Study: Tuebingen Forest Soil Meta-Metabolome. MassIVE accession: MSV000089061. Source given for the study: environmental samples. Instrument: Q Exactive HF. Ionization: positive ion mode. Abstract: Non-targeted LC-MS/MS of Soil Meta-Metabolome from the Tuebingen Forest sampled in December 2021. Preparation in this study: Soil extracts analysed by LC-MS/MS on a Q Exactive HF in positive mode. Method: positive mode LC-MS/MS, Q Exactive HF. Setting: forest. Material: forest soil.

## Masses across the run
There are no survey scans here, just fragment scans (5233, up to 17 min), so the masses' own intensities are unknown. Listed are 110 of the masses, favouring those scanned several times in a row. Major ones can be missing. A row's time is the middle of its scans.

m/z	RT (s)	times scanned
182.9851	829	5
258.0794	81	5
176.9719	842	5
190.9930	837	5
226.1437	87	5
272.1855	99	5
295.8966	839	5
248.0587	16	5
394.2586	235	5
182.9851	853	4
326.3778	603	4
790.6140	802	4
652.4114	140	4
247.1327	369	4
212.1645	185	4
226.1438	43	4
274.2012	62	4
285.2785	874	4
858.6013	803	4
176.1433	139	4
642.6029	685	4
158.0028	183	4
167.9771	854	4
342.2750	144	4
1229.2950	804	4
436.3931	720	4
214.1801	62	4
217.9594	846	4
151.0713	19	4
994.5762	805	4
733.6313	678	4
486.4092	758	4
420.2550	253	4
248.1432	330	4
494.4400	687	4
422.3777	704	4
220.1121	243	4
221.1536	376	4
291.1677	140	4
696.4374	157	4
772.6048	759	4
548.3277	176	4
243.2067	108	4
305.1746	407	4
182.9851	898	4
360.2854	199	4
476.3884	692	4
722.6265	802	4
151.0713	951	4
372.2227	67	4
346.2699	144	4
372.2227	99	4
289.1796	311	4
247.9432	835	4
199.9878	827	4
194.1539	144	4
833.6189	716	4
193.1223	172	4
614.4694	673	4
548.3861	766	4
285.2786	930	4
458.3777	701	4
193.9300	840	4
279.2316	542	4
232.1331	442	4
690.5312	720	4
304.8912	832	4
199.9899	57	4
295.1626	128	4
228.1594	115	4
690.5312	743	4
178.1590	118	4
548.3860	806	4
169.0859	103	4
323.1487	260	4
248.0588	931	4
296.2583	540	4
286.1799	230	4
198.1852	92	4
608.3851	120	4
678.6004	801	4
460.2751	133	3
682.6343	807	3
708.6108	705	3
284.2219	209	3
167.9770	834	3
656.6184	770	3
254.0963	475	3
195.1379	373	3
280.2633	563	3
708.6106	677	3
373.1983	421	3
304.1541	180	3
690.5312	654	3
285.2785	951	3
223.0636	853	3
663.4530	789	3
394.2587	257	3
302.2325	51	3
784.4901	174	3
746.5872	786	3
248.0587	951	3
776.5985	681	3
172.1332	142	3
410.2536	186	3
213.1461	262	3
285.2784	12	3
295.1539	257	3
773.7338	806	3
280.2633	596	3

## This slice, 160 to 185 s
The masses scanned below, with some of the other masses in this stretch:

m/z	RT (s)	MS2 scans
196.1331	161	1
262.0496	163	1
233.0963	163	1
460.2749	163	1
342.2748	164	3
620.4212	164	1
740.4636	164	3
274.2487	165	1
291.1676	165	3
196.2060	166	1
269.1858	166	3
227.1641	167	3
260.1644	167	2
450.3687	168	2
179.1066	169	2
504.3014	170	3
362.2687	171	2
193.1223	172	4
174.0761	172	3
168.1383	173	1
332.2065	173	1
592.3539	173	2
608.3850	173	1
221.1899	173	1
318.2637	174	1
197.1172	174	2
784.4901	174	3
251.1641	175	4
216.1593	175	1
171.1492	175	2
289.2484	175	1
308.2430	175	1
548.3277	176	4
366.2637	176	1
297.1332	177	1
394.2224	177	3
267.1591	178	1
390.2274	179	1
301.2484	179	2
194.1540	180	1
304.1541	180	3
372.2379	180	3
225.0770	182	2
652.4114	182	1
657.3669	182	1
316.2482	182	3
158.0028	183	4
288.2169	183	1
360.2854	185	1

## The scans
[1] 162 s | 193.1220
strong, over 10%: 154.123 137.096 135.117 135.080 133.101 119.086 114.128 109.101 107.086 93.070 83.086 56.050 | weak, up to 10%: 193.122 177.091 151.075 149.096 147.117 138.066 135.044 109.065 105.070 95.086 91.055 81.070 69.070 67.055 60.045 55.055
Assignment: Composition C12H17O2+; not identified further. Much of the strong signal is not assigned to this ion.

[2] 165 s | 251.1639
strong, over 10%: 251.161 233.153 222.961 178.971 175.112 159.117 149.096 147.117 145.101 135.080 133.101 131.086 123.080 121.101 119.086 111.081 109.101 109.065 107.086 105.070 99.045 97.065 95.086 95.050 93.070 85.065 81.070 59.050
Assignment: Ion C15H23O3+, likely [M+H]+ of C15H22O3; structure open. Confidence 0.92.
Peaks: 233.153 = C15H21O2+ | 175.112 = C12H15O+ | 149.096 = C10H13O+ | 135.080 = C9H11O+ | 123.080 = C8H11O+ | 119.086 = C9H11+ | 111.081 = C7H11O+ | 109.101 = C8H13+ | 109.065 = C7H9O+ | 107.086 = C8H11+ | 105.070 = C8H9+ | 99.045 = C5H7O2+ | 97.065 = C6H9O+ | 95.086 = C7H11+ | 95.050 = C6H7O+ | 93.070 = C7H9+ | 85.065 = C5H9O+ | 81.070 = C6H9+ | 59.050 = C3H7O+

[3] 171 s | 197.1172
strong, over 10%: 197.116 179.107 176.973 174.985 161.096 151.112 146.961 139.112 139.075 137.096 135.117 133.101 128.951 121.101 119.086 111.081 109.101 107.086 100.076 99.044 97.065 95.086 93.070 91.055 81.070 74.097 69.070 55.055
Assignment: Composition C11H17O3+; not identified further. Confidence 1.00.
Peaks: 197.116 = C11H17O3+ precursor | 179.107 = C11H15O2+ | 161.096 = C11H13O+ | 151.112 = C10H15O+ | 139.112 = C9H15O+ | 139.075 = C8H11O2+ | 137.096 = C9H13O+ | 135.117 = C10H15+ | 119.086 = C9H11+ | 111.081 = C7H11O+ | 109.101 = C8H13+ | 107.086 = C8H11+ | 99.044 = C5H7O2+ | 97.065 = C6H9O+ | 95.086 = C7H11+ | 93.070 = C7H9+ | 91.055 = C7H7+ | 81.070 = C6H9+ | 69.070 = C5H9+ | 55.055 = C4H7+

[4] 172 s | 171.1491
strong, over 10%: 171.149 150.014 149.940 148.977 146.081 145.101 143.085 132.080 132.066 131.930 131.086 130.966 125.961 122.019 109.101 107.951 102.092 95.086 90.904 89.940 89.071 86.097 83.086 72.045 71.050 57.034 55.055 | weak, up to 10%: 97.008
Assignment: Ion C9H19N2O+, likely [M+H]+ of C9H18N2O; structure open.

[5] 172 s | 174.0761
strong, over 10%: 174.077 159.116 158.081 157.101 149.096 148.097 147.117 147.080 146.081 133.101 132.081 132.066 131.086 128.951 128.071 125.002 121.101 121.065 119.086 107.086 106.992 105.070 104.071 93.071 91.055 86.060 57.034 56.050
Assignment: Composition C7H12NO4+; not identified further.

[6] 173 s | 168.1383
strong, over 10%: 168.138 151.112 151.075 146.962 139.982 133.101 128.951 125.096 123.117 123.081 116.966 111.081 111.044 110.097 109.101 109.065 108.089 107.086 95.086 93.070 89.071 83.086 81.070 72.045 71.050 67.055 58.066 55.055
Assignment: Composition C10H18NO+; not identified further. Confidence 1.00.
Peaks: 168.138 = C10H18NO+ precursor | 151.112 = C10H15O+ | 125.096 = C8H13O+ | 123.117 = C9H15+ | 123.081 = C8H11O+ | 111.081 = C7H11O+ | 110.097 = C7H12N+ | 109.101 = C8H13+ | 109.065 = C7H9O+ | 107.086 = C8H11+ | 95.086 = C7H11+ | 93.070 = C7H9+ | 83.086 = C6H11+ | 81.070 = C6H9+ | 72.045 = C3H6NO+ | 71.050 = C4H7O+ | 67.055 = C5H7+ | 58.066 = C3H8N+ | 55.055 = C4H7+

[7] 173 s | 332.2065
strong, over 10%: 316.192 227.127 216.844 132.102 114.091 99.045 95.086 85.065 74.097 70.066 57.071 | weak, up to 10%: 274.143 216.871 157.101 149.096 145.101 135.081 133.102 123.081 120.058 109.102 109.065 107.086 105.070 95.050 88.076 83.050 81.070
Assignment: Composition C16H30NO6+; not identified further. Confidence 0.92.
Peaks: 157.101 = C12H13+ | 149.096 = C10H13O+ | 135.081 = C9H11O+ | 123.081 = C8H11O+ | 109.102 = C8H13+ | 109.065 = C7H9O+ | 107.086 = C8H11+ | 105.070 = C8H9+ | 99.045 = C5H7O2+ | 95.086 = C7H11+ | 95.050 = C6H7O+ | 85.065 = C5H9O+ | 83.050 = C5H7O+ | 81.070 = C6H9+ | 57.071 = C4H9+

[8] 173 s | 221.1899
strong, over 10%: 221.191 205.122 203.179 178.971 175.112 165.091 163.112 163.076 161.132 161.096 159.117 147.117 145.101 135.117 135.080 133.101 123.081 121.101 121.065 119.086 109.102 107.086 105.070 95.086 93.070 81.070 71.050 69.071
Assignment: Ion C15H25O+, likely [M+H]+ of C15H24O; structure open. Confidence 0.94.
Peaks: 221.191 = C15H25O+ precursor | 203.179 = C15H23+ | 163.112 = C11H15O+ | 161.132 = C12H17+ | 135.117 = C10H15+ | 135.080 = C9H11O+ | 123.081 = C8H11O+ | 121.065 = C8H9O+ | 119.086 = C9H11+ | 109.102 = C8H13+ | 107.086 = C8H11+ | 105.070 = C8H9+ | 95.086 = C7H11+ | 93.070 = C7H9+ | 81.070 = C6H9+ | 71.050 = C4H7O+ | 69.071 = C5H9+

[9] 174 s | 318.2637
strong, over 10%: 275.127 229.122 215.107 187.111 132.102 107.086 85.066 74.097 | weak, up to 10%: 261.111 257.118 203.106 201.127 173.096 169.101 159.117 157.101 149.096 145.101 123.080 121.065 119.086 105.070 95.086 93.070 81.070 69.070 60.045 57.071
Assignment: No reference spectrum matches. No confident formula. By mass alone: 132.102 C6H14NO2+, 107.086 C8H11+, 105.070 C8H9+, 95.086 C7H11+, 93.070 C7H9+, 81.070 C6H9+, 69.070 C5H9+.

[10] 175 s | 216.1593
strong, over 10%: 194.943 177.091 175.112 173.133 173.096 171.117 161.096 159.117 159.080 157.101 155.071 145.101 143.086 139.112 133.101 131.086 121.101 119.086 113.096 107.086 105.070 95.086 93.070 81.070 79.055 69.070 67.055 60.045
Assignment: Tentative composition C11H22NO3+. Confidence 0.78.
Peaks: 139.112 = C9H15O+ | 119.086 = C9H11+ | 113.096 = C7H13O+ | 107.086 = C8H11+ | 105.070 = C8H9+ | 95.086 = C7H11+ | 93.070 = C7H9+ | 81.070 = C6H9+ | 79.055 = C6H7+ | 69.070 = C5H9+ | 67.055 = C5H7+

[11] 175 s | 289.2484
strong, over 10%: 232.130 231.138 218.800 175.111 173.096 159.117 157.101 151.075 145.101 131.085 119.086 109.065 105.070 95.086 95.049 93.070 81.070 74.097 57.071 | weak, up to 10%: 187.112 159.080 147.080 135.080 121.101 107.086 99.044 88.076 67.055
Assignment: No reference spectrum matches. Formula candidates: C15H33N2O3+, score 0.44. By mass alone: 88.076 C4H10NO+, 81.070 C6H9+, 74.097 C4H12N+, 67.055 C5H7+.

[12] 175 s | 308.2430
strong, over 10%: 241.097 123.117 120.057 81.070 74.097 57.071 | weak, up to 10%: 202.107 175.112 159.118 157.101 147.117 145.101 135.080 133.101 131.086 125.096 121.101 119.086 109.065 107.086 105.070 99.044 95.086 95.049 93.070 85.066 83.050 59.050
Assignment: Tentative composition C15H34NO5+. Confidence 0.58.
Peaks: 157.101 = C12H13+ | 135.080 = C9H11O+ | 125.096 = C8H13O+ | 123.117 = C9H15+ | 120.057 = C8H8O+• | 119.086 = C9H11+ | 109.065 = C7H9O+ | 107.086 = C8H11+ | 105.070 = C8H9+ | 99.044 = C5H7O2+ | 95.086 = C7H11+ | 95.049 = C6H7O+ | 93.070 = C7H9+ | 85.066 = C5H9O+ | 83.050 = C5H7O+ | 81.070 = C6H9+ | 74.097 = C4H12N+ | 59.050 = C3H7O+ | 57.071 = C4H9+

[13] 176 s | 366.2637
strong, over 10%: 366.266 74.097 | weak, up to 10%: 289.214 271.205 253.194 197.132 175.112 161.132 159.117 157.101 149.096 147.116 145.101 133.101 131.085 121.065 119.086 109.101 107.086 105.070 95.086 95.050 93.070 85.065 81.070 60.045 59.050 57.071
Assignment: Composition C21H36NO4+; not identified further. Confidence 0.99.
Peaks: 366.266 = C21H36NO4+ precursor | 271.205 = C19H27O+ | 161.132 = C12H17+ | 157.101 = C12H13+ | 149.096 = C10H13O+ | 121.065 = C8H9O+ | 109.101 = C8H13+ | 107.086 = C8H11+ | 95.086 = C7H11+ | 95.050 = C6H7O+ | 81.070 = C6H9+ | 57.071 = C4H9+

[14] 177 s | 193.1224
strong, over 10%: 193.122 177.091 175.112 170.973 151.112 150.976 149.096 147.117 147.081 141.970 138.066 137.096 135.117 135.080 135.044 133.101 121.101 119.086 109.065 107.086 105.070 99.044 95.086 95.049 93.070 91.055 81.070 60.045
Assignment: Composition C12H17O2+; not identified further. Confidence 1.00.
Peaks: 193.122 = C12H17O2+ precursor | 177.091 = C11H13O2+ | 175.112 = C12H15O+ | 151.112 = C10H15O+ | 149.096 = C10H13O+ | 147.081 = C10H11O+ | 137.096 = C9H13O+ | 135.117 = C10H15+ | 135.080 = C9H11O+ | 135.044 = C8H7O2+ | 119.086 = C9H11+ | 109.065 = C7H9O+ | 107.086 = C8H11+ | 105.070 = C8H9+ | 99.044 = C5H7O2+ | 95.086 = C7H11+ | 95.049 = C6H7O+ | 93.070 = C7H9+ | 91.055 = C7H7+ | 81.070 = C6H9+

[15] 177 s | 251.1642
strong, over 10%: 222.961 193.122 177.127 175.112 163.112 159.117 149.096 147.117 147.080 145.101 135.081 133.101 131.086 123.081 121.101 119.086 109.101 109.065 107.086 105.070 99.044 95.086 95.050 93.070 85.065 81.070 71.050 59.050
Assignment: Composition C15H23O3+; not identified further. Confidence 1.00.
Peaks: 193.122 = C12H17O2+ | 177.127 = C12H17O+ | 175.112 = C12H15O+ | 163.112 = C11H15O+ | 149.096 = C10H13O+ | 147.080 = C10H11O+ | 135.081 = C9H11O+ | 123.081 = C8H11O+ | 119.086 = C9H11+ | 109.101 = C8H13+ | 109.065 = C7H9O+ | 107.086 = C8H11+ | 105.070 = C8H9+ | 99.044 = C5H7O2+ | 95.086 = C7H11+ | 95.050 = C6H7O+ | 93.070 = C7H9+ | 85.065 = C5H9O+ | 81.070 = C6H9+ | 71.050 = C4H7O+ | 59.050 = C3H7O+

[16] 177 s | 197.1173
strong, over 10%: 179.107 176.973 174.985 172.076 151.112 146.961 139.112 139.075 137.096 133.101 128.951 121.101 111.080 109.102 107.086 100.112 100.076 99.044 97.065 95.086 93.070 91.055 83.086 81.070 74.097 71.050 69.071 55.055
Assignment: Composition C11H17O3+; not identified further. Confidence 1.00.
Peaks: 179.107 = C11H15O2+ | 151.112 = C10H15O+ | 139.112 = C9H15O+ | 139.075 = C8H11O2+ | 137.096 = C9H13O+ | 111.080 = C7H11O+ | 109.102 = C8H13+ | 107.086 = C8H11+ | 99.044 = C5H7O2+ | 97.065 = C6H9O+ | 95.086 = C7H11+ | 93.070 = C7H9+ | 91.055 = C7H7+ | 83.086 = C6H11+ | 81.070 = C6H9+ | 71.050 = C4H7O+ | 69.071 = C5H9+ | 55.055 = C4H7+

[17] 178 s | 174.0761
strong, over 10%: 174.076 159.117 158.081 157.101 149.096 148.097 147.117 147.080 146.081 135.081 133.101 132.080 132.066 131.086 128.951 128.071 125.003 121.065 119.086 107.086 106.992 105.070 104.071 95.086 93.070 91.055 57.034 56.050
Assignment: Composition C7H12NO4+; not identified further.

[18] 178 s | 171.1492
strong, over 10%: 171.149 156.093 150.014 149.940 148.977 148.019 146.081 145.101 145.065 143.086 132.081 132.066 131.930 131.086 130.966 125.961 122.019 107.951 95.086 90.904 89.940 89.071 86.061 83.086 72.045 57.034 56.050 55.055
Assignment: Ion C9H19N2O+, likely [M+H]+ of C9H18N2O; structure open. Much of the strong signal is not assigned to this ion.

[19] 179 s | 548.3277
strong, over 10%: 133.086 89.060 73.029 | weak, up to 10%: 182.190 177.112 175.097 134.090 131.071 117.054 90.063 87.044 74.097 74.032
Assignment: Ion C23H50NO13+, likely [M+NH4]+ of C23H46O13; structure open. Confidence 0.86.
Candidates for C23H46O13 [M+NH4]+, with the chance of each: O=COCCOCCOCCOCCOCCOCCOCCOCCOCCOCCOCCO (in silico) 0.20 | other 0.80
Peaks: 177.112 = C8H17O4+ | 89.060 = C4H9O2+ | 87.044 = C4H7O2+ | 73.029 = C3H5O2+

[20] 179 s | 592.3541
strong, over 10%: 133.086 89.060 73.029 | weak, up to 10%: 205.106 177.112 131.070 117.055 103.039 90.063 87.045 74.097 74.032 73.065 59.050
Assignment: Ion C25H54NO14+, likely [M+NH4]+ of C25H50O14; structure open. Confidence 0.97. Class: Carboxylic acids and derivatives.
Candidates for C25H50O14 [M+NH4]+, with the chance of each: O=COCCOCCOCCOCCOCCOCCOCCOCCOCCOCCOCCOCCO (in silico) 0.19 | COC(=O)COCCOCCOCCOCCOCCOCCOCCOCCOCCOCCOCCO 0.05 | O=C(O)CCOCCOCCOCCOCCOCCOCCOCCOCCOCCOCCOCCO 0.04 | other 0.72
Peaks: 177.112 = C8H17O4+ | 89.060 = C4H9O2+ | 87.045 = C4H7O2+ | 73.029 = C3H5O2+

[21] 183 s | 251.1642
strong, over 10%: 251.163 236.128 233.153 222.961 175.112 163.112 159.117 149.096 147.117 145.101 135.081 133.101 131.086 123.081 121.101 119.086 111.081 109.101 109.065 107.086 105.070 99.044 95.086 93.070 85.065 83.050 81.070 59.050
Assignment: Ion C15H23O3+, likely [M+H]+ of C15H22O3; structure open. Confidence 0.89.
Candidates for C15H22O3 [M+H]+, with the chance of each: 2-cis,4-trans-xanthoxin, CC(C=CC12OC1(C)CC(O)CC2(C)C)=CC=O 0.20 | other 0.80
Peaks: 251.163 = C15H23O3+ precursor | 175.112 = C12H15O+ | 163.112 = C11H15O+ | 149.096 = C10H13O+ | 135.081 = C9H11O+ | 123.081 = C8H11O+ | 119.086 = C9H11+ | 111.081 = C7H11O+ | 109.101 = C8H13+ | 109.065 = C7H9O+ | 107.086 = C8H11+ | 105.070 = C8H9+ | 99.044 = C5H7O2+ | 95.086 = C7H11+ | 93.070 = C7H9+ | 85.065 = C5H9O+ | 83.050 = C5H7O+ | 81.070 = C6H9+ | 59.050 = C3H7O+

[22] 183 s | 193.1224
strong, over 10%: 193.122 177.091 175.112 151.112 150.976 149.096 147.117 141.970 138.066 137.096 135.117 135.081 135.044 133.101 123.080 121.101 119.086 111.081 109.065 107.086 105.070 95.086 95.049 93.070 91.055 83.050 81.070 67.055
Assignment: Composition C12H17O2+; not identified further. Confidence 1.00.
Peaks: 193.122 = C12H17O2+ precursor | 177.091 = C11H13O2+ | 175.112 = C12H15O+ | 151.112 = C10H15O+ | 149.096 = C10H13O+ | 137.096 = C9H13O+ | 135.117 = C10H15+ | 135.081 = C9H11O+ | 135.044 = C8H7O2+ | 123.080 = C8H11O+ | 119.086 = C9H11+ | 111.081 = C7H11O+ | 109.065 = C7H9O+ | 107.086 = C8H11+ | 105.070 = C8H9+ | 95.086 = C7H11+ | 95.049 = C6H7O+ | 93.070 = C7H9+ | 91.055 = C7H7+ | 83.050 = C5H7O+ | 81.070 = C6H9+ | 67.055 = C5H7+

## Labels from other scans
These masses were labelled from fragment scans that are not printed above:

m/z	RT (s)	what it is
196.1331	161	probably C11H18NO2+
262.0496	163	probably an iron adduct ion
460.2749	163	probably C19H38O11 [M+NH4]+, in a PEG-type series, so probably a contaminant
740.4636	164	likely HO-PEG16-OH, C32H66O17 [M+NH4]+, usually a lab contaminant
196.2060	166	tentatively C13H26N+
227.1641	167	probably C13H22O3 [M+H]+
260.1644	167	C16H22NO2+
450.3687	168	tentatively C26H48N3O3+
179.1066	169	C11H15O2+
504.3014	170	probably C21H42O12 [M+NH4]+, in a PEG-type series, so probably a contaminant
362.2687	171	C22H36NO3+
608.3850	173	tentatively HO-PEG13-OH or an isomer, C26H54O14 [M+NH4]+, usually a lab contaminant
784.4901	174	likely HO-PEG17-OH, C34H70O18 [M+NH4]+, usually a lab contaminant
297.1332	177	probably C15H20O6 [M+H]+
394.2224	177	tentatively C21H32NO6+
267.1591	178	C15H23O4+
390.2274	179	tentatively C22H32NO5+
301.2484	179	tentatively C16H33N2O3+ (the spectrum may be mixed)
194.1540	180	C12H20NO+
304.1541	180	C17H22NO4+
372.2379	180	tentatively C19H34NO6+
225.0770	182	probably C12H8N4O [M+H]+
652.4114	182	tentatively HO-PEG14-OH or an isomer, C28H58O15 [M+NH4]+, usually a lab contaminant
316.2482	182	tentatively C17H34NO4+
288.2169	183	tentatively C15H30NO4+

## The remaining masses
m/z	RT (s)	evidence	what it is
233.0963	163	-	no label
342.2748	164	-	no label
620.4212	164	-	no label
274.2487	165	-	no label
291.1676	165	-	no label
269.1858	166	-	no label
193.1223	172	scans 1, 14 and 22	probably C12H17O2+ (the spectrum may be mixed)
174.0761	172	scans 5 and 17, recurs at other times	probably C7H12NO4+ (perhaps background, or a peak's tail)
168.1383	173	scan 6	C10H18NO+
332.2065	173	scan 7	C16H30NO6+
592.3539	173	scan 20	probably C25H50O14 [M+NH4]+, in a PEG-type series, so probably a contaminant
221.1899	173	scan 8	probably C15H24O [M+H]+
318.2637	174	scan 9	no label
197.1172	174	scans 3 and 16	C11H17O3+
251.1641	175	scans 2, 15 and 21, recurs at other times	probably C15H22O3 [M+H]+ (perhaps background, or a peak's tail)
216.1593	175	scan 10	tentatively C11H22NO3+
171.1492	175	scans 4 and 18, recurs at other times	probably C9H18N2O [M+H]+ (perhaps background, or a peak's tail)
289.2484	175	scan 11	no label
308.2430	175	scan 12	tentatively C15H34NO5+
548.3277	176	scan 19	probably C23H46O13 [M+NH4]+, in a PEG-type series, so probably a contaminant
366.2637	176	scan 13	C21H36NO4+
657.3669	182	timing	probably [M+Na]+ of the molecule that gives 652.4114 (tentatively HO-PEG14-OH or an isomer), usually a lab contaminant
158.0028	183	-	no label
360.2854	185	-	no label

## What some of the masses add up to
- At 182 s, 2 masses probably come from one molecule, tentatively HO-PEG14-OH or an isomer (C28H58O15), usually a lab contaminant: 652.4114 [M+NH4]+ and 657.3669 [M+Na]+.